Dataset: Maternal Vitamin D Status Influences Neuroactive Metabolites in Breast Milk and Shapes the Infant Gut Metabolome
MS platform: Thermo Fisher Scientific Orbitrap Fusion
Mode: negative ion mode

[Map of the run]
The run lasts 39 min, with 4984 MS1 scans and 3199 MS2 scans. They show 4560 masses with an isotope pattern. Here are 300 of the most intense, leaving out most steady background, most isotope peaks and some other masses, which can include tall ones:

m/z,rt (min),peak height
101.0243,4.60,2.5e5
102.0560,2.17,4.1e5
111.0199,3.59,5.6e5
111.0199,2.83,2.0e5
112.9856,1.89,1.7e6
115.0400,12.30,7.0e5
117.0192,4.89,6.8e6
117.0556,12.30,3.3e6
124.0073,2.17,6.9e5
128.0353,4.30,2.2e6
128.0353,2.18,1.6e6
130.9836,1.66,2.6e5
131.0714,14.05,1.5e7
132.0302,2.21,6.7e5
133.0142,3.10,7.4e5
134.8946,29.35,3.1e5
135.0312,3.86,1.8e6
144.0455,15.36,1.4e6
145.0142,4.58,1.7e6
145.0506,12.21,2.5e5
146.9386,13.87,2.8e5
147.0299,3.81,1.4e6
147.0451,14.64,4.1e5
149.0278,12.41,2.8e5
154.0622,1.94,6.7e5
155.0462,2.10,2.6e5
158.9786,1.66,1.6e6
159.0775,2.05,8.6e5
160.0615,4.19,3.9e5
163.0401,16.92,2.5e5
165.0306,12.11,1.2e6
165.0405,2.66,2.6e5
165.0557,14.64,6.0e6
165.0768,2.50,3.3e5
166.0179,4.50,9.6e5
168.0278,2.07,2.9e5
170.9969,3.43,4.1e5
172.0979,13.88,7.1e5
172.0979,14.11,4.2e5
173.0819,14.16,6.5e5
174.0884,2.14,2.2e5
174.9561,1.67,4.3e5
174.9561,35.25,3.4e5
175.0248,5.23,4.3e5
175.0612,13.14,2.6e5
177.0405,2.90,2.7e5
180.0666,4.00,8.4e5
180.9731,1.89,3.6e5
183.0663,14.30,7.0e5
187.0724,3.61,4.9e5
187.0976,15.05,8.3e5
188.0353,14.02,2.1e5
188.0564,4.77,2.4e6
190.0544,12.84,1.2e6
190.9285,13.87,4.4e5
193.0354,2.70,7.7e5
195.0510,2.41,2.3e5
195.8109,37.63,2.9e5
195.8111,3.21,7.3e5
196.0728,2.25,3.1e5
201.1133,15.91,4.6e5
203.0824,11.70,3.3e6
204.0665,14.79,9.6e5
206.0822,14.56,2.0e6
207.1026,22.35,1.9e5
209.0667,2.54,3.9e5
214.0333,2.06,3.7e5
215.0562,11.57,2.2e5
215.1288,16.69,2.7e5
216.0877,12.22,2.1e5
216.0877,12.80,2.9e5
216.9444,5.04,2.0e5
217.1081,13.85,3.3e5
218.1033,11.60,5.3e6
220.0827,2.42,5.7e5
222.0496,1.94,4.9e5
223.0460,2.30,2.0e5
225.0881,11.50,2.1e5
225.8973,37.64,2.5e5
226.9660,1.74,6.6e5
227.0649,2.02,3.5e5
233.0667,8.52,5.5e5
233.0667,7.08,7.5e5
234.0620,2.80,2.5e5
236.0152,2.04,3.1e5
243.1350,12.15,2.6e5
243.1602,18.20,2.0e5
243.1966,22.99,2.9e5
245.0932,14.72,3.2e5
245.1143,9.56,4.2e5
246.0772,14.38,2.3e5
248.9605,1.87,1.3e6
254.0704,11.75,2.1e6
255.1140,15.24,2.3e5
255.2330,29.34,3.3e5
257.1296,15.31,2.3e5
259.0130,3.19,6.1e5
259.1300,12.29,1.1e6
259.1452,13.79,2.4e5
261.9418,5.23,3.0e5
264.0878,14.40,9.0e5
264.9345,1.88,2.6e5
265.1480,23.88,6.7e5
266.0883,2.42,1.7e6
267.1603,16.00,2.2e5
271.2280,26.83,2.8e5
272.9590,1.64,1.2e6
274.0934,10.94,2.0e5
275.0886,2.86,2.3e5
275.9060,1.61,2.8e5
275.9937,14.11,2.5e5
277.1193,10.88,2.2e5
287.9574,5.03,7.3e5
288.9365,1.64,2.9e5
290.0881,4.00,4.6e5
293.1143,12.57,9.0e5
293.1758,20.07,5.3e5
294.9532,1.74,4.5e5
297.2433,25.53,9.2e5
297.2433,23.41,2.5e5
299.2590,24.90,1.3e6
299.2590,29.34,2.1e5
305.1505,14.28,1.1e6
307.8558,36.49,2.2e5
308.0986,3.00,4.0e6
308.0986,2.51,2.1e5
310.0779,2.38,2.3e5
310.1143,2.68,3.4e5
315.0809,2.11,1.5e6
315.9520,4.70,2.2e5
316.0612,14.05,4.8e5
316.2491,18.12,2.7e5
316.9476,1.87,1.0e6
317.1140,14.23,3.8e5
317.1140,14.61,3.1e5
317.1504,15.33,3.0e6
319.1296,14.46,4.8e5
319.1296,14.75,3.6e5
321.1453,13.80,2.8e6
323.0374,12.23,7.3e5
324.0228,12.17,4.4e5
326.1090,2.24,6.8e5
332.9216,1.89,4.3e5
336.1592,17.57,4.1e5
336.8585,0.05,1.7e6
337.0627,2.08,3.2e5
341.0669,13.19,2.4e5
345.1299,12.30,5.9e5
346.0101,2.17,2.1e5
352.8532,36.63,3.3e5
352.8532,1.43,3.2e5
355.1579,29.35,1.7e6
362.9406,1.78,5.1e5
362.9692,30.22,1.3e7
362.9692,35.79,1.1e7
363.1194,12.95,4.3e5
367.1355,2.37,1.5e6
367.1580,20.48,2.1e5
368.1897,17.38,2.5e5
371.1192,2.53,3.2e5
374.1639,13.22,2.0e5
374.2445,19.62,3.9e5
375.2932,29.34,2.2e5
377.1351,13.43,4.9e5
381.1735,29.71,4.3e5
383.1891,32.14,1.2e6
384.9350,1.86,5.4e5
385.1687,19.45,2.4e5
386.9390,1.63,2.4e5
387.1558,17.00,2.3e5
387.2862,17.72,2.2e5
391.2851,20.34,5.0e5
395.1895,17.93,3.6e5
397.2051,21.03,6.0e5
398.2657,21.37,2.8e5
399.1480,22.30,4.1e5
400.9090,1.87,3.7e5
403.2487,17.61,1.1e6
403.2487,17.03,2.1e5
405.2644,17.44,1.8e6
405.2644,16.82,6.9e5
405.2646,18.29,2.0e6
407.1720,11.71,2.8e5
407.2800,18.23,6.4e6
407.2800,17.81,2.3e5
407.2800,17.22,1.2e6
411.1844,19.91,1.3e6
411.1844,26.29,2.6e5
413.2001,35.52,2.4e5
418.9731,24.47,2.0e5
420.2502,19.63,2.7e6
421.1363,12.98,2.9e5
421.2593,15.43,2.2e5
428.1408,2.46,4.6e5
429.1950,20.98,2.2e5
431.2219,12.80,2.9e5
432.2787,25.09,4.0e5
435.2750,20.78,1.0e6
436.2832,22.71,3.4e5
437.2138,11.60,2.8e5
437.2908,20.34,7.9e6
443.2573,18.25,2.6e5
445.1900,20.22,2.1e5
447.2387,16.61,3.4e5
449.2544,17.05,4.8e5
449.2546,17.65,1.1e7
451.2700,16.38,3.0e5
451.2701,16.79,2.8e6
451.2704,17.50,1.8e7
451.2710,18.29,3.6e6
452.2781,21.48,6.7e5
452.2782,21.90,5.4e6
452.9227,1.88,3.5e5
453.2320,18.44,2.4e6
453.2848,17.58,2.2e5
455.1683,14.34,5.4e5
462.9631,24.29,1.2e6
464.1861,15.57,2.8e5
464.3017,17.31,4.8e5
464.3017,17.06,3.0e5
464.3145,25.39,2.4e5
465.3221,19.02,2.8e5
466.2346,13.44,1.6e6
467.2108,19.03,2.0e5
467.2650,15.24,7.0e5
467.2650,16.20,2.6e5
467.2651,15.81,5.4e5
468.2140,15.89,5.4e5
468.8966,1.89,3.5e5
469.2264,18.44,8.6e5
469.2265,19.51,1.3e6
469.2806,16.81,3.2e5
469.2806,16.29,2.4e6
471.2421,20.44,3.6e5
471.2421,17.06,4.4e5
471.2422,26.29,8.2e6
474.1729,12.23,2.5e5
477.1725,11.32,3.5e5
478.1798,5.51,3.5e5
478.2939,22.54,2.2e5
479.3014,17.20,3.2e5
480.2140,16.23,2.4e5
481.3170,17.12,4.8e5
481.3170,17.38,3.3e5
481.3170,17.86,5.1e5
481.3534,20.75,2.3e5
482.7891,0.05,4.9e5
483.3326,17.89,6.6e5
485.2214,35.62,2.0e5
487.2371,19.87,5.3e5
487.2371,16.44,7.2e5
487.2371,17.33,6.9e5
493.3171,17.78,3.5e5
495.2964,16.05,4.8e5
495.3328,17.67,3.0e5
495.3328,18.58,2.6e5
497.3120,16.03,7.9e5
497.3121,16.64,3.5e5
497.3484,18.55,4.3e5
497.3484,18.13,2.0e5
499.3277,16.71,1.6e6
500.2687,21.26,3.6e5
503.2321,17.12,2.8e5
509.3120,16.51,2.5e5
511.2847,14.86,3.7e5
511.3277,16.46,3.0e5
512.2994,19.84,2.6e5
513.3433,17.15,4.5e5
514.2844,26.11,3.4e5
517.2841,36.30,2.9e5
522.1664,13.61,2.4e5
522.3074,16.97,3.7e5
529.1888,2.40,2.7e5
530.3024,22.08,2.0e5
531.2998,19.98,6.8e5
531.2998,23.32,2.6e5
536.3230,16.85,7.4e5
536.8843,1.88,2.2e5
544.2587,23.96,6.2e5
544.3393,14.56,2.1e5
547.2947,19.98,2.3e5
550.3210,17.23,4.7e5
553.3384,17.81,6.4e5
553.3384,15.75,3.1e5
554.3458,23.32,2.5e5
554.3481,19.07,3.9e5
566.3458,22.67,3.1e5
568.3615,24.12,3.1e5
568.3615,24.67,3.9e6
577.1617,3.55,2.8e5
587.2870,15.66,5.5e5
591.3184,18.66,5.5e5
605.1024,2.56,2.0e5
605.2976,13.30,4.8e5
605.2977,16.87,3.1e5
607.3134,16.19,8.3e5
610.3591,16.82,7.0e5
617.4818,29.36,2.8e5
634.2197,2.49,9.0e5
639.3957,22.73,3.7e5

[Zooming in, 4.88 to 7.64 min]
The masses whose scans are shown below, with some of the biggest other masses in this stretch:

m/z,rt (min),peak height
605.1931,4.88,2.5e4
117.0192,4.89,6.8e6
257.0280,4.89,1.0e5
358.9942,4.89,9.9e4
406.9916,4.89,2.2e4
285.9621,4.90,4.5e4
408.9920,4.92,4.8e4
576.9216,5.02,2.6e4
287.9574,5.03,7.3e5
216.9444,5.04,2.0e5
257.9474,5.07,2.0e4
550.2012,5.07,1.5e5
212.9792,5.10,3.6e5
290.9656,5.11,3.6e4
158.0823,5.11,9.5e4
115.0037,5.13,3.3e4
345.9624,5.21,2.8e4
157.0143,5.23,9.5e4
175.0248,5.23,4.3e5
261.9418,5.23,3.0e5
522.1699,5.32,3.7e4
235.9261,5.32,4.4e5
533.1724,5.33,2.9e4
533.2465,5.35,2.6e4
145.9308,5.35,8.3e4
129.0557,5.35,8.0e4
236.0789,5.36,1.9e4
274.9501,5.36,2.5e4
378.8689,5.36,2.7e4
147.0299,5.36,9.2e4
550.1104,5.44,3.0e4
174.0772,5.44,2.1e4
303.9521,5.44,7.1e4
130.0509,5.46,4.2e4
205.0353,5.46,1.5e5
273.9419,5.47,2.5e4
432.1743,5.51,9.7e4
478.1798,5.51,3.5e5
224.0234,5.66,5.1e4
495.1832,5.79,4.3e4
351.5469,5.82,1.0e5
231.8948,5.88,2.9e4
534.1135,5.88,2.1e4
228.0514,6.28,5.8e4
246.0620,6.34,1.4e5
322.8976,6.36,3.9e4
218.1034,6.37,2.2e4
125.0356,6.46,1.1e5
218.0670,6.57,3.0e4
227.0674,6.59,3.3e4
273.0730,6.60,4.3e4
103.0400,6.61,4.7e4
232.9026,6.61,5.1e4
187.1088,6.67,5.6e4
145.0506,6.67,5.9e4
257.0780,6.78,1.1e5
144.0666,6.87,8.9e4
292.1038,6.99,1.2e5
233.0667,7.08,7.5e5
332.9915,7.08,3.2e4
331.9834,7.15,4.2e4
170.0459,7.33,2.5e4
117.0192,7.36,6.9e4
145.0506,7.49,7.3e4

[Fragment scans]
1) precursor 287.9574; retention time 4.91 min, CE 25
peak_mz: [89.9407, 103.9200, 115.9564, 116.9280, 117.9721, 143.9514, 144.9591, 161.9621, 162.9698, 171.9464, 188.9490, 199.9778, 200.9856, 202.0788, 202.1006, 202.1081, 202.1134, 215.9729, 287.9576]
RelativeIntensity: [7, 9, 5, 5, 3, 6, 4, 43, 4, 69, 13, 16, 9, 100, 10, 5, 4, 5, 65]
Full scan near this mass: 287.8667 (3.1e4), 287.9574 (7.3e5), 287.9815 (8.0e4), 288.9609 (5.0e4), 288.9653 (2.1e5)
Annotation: Likely inorganic or metal-containing ion.

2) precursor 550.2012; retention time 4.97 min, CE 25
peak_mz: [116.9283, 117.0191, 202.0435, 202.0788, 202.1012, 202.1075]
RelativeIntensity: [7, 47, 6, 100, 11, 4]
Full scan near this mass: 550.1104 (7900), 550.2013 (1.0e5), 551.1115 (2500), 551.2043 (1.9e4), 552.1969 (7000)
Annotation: Formula candidates: C29H32N3O6S- 0.11.

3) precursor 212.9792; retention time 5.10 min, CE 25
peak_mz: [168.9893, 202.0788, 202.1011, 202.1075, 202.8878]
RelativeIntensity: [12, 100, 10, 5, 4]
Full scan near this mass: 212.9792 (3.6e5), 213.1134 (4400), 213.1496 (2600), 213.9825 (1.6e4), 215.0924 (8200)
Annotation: The ion is C4F7O2-. Much of the strong signal is not assigned to this ion.

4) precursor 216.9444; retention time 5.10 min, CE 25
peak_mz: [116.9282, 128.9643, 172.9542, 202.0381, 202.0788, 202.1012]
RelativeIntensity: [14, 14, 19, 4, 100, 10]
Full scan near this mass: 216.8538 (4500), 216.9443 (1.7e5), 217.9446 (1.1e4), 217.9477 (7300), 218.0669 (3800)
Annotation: Likely inorganic or metal-containing ion. A better scan would help confirm this.

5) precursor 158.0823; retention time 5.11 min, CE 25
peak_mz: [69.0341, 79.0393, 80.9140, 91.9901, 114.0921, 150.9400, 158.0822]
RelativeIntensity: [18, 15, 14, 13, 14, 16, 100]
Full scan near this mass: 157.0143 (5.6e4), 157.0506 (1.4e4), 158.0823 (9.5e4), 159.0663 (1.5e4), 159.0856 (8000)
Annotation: Ion C7H12NO3-, likely [M-H]- of C7H13NO3; structure open.
Peak assignments: m/z 69.0341 C4H5O- | m/z 79.0393 C2H7O3- | m/z 114.0921 C6H12NO- | m/z 158.0822 precursor

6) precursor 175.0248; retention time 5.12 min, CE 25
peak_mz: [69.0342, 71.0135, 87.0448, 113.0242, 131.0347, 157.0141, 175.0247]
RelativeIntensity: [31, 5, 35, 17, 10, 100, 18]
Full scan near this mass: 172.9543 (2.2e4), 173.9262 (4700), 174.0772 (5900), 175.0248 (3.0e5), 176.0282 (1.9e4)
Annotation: [M-H]- of Tricarballylic acid (C6H8O6); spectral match. O=C(O)CC(CC(=O)O)C(=O)O.
Peak assignments: m/z 69.0342 C4H5O- | m/z 71.0135 C3H3O2- | m/z 87.0448 C4H7O2- | m/z 113.0242 C5H5O3- | m/z 131.0347 C5H7O4- | m/z 157.0141 C6H5O5- | m/z 175.0247 precursor

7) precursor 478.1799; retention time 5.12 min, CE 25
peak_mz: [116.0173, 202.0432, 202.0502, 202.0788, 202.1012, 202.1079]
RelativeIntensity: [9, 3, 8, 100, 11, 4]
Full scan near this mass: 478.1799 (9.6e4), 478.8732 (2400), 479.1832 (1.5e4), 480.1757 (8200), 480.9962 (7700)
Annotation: Unknown.

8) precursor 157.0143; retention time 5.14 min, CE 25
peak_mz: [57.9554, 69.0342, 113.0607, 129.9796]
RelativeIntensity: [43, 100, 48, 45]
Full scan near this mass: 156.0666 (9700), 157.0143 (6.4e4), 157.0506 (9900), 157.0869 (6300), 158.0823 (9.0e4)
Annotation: Elutes with scan 6, which has this ion among its fragments, so it may be a piece formed before the scan. Going by this scan only: Ion C6H5O5-, likely [M-H]- of C6H6O5; structure open.

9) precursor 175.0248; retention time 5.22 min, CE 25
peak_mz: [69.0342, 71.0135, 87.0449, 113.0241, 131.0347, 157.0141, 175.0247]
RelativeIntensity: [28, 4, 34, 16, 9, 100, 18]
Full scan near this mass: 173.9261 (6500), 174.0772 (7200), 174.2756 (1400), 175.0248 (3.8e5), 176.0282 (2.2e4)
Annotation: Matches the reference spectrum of Tricarballylic acid. Formula C6H8O6, ion [M-H]-, structure O=C(O)CC(CC(=O)O)C(=O)O.
Peak assignments: m/z 69.0342 C4H5O- | m/z 71.0135 C3H3O2- | m/z 87.0449 C4H7O2- | m/z 113.0241 C5H5O3- | m/z 131.0347 C5H7O4- | m/z 157.0141 C6H5O5- | m/z 175.0247 precursor

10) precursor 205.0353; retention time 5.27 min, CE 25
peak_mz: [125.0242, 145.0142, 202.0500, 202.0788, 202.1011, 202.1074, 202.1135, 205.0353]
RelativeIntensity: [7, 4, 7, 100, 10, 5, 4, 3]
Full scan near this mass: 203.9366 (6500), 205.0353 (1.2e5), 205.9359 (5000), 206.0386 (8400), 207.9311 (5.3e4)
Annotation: Ion C7H9O7-, likely [M-H]- of C7H10O7; structure open. Much of the strong signal is not assigned to this ion.

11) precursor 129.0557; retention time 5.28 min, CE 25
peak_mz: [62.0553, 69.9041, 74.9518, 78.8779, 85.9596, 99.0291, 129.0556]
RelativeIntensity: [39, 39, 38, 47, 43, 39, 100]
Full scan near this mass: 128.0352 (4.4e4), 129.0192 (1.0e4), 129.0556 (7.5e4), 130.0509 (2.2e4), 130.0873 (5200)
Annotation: Best ion formula, uncertain: C6H9O3-. Much of the strong signal is not assigned to this ion.

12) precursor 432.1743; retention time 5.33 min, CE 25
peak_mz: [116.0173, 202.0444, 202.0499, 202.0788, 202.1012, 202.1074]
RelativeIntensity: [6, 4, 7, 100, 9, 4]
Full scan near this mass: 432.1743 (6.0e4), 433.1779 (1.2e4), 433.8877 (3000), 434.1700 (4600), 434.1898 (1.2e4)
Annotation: Not annotated.

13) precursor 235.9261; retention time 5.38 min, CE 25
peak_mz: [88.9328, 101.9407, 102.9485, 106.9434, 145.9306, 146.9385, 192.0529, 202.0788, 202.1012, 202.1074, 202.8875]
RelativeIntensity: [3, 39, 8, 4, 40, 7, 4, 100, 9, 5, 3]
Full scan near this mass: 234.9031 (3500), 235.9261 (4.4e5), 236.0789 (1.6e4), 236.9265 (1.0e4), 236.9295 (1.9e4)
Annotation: Likely inorganic or metal-containing ion.

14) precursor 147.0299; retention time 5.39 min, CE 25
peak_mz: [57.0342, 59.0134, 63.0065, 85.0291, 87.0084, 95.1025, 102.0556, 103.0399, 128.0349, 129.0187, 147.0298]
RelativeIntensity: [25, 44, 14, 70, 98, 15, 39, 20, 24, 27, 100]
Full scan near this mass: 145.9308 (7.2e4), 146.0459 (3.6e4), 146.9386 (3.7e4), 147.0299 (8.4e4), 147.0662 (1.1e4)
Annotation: The ion is C5H7O5-.
Peak assignments: m/z 57.0342 C3H5O- | m/z 59.0134 C2H3O2- | m/z 85.0291 C4H5O2- | m/z 87.0084 C3H3O3- | m/z 103.0399 C4H7O3- | m/z 129.0187 C5H5O4- | m/z 147.0298 precursor

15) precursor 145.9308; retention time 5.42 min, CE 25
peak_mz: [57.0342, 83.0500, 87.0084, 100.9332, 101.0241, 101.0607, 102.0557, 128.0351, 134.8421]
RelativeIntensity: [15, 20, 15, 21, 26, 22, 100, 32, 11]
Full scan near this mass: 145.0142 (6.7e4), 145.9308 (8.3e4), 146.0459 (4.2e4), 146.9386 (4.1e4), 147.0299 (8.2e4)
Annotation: Not annotated.

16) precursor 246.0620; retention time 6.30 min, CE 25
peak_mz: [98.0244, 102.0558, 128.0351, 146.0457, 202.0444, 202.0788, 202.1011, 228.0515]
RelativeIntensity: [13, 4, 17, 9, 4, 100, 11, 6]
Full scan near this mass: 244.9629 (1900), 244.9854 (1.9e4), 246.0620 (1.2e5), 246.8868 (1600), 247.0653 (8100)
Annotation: The ion is C9H12NO7-. Much of the strong signal is not assigned to this ion.

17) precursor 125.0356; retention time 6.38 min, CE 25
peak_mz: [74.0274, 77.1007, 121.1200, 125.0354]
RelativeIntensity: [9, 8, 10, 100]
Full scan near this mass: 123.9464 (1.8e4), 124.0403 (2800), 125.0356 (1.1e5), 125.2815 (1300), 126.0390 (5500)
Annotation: Best ion formula, uncertain: C5H5N2O2-.

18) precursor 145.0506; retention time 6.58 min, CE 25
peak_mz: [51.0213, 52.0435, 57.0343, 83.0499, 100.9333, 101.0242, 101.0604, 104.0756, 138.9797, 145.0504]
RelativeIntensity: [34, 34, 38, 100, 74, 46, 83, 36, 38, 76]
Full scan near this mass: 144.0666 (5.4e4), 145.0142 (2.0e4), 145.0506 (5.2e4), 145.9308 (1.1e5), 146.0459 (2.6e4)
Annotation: The ion is C6H9O4-.
Peak assignments: m/z 57.0343 C3H5O- | m/z 83.0499 C5H7O- | m/z 101.0242 C4H5O3- | m/z 101.0604 C5H9O2- | m/z 145.0504 precursor

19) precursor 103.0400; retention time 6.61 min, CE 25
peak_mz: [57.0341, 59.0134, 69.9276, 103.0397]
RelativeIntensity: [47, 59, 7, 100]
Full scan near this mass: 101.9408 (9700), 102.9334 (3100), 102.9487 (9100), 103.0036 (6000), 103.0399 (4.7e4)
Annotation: The ion is C4H7O3-.
Peak assignments: m/z 57.0341 C3H5O- | m/z 59.0134 C2H3O2- | m/z 103.0397 precursor

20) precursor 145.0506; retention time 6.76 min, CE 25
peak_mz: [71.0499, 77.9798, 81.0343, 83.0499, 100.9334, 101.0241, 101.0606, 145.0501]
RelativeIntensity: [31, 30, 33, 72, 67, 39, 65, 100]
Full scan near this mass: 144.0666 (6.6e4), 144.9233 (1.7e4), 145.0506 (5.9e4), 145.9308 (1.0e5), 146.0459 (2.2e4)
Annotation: The ion is C6H9O4-.
Peak assignments: m/z 71.0499 C4H7O- | m/z 81.0343 C5H5O- | m/z 83.0499 C5H7O- | m/z 101.0241 C4H5O3- | m/z 101.0606 C5H9O2- | m/z 145.0501 precursor

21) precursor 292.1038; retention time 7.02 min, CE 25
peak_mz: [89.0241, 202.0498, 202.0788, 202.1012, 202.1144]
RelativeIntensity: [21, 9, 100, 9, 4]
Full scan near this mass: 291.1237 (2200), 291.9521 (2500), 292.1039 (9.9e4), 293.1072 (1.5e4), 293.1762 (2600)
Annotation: Precursor loses C8H13NO5 to 89.0241.

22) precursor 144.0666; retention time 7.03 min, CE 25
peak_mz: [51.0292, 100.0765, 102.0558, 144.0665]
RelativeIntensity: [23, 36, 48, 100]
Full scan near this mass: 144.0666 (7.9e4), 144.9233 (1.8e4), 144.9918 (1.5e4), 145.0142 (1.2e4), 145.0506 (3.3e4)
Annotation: Ion C6H10NO3-, likely [M-H]- of C6H11NO3; structure open.
Structure candidates for C6H11NO3 [M-H]-, most likely first: 0.48 4-acetamidobutanoate, CC(=O)NCCCC(=O)O | 0.15 2-acetamidobutanoic acid, CCC(NC(C)=O)C(=O)O | 0.37 not listed
Peak assignments: m/z 100.0765 C5H10NO- | m/z 102.0558 C4H8NO2- | m/z 144.0665 precursor

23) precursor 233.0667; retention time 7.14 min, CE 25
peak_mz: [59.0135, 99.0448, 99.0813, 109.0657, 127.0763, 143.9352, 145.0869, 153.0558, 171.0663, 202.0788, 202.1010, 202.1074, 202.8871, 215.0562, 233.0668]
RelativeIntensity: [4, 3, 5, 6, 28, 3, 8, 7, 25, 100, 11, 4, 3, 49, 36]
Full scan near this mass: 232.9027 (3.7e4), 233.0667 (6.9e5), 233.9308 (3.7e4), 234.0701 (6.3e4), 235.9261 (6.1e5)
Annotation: Ion C9H13O7-, likely [M-H]- of C9H14O7; structure open.

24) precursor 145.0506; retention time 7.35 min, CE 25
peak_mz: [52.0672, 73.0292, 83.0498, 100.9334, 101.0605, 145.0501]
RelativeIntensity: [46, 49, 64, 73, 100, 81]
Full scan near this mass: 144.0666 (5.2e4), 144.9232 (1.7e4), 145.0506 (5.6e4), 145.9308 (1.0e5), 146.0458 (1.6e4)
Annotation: The ion is C6H9O4-.
Peak assignments: m/z 73.0292 C3H5O2- | m/z 83.0498 C5H7O- | m/z 101.0605 C5H9O2- | m/z 145.0501 precursor

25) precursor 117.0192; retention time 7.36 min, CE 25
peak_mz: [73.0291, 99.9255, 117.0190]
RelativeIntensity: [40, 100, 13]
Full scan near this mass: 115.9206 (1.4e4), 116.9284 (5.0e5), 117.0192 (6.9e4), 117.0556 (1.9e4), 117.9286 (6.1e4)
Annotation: Ion C4H5O4-, likely [M-H]- of C4H6O4; structure open. The spectrum may be mixed.

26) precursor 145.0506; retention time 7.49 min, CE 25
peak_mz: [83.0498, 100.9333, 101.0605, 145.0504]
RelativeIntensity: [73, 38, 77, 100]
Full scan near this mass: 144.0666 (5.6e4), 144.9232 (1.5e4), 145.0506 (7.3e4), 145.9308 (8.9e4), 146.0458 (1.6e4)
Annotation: The ion is C6H9O4-.
Peak assignments: m/z 83.0498 C5H7O- | m/z 101.0605 C5H9O2- | m/z 145.0504 precursor

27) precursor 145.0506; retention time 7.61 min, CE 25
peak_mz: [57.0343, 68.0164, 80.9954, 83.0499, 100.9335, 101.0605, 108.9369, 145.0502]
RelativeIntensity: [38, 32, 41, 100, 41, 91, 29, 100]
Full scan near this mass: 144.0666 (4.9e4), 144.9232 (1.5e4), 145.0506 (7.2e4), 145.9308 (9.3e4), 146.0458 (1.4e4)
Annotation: The ion is C6H9O4-.
Peak assignments: m/z 57.0343 C3H5O- | m/z 83.0499 C5H7O- | m/z 101.0605 C5H9O2- | m/z 145.0502 precursor

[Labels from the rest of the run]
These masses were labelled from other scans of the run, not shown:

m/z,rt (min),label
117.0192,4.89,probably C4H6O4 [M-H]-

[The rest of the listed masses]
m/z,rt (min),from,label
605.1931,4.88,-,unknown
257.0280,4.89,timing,probably [2M+Na-2H]- of the molecule that gives 117.0192 (C4H6O4)
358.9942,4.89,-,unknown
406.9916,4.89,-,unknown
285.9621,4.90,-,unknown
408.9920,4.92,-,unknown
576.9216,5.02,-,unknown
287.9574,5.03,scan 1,probably an inorganic or metal-containing ion
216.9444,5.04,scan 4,probably an inorganic or metal-containing ion
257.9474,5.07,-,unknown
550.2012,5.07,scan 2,unknown
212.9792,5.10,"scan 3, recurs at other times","probably C4F7O2- (the spectrum may be mixed) (perhaps background, or a peak's tail)"
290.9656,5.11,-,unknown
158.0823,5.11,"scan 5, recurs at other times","probably C7H13NO3 [M-H]- (perhaps background, or a peak's tail)"
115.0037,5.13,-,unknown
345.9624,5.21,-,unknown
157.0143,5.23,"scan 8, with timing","C6H5O5-, probably an in-source fragment of the molecule that gives 175.0248 (putatively Tricarballylic acid)"
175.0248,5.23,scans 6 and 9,"putatively Tricarballylic acid, C6H8O6 [M-H]-"
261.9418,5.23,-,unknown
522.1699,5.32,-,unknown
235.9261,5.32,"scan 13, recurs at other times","probably an inorganic or metal-containing ion (perhaps background, or a peak's tail)"
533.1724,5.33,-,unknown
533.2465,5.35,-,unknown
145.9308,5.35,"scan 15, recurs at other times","unknown (perhaps background, or a peak's tail)"
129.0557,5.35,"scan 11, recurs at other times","tentatively C6H9O3- (the spectrum may be mixed) (perhaps background, or a peak's tail)"
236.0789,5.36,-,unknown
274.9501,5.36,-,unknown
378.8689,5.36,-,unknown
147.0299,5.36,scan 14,C5H7O5-
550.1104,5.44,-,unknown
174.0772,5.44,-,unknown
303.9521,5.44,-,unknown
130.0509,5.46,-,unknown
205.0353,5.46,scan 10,probably C7H10O7 [M-H]- (the spectrum may be mixed)
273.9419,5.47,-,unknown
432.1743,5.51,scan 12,unknown
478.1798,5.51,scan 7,unknown
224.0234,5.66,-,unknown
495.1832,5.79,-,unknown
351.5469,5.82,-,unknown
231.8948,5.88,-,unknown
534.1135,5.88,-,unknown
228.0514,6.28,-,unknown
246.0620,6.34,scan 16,probably C9H12NO7- (the spectrum may be mixed)
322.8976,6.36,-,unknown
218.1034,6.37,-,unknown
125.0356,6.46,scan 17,tentatively C5H5N2O2-
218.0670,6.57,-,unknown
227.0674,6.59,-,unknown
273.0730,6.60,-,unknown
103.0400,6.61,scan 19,C4H7O3-
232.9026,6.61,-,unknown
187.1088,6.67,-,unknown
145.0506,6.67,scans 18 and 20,C6H9O4-
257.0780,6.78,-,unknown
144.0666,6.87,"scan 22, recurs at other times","probably C6H11NO3 [M-H]- (perhaps background, or a peak's tail)"
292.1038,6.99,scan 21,unknown
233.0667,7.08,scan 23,probably C9H14O7 [M-H]-
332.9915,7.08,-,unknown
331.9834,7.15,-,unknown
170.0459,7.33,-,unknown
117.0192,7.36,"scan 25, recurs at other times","probably C4H6O4 [M-H]- (the spectrum may be mixed) (perhaps background, or a peak's tail)"
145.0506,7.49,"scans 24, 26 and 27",C6H9O4-

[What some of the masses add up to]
- At 4.89 min, 2 masses probably come from one molecule, C4H6O4: 117.0192 [M-H]- and 257.0280 [2M+Na-2H]-.
- At 5.23 min, 2 masses probably come from one molecule, putatively Tricarballylic acid (C6H8O6): 175.0248 [M-H]- and 157.0143 fragment.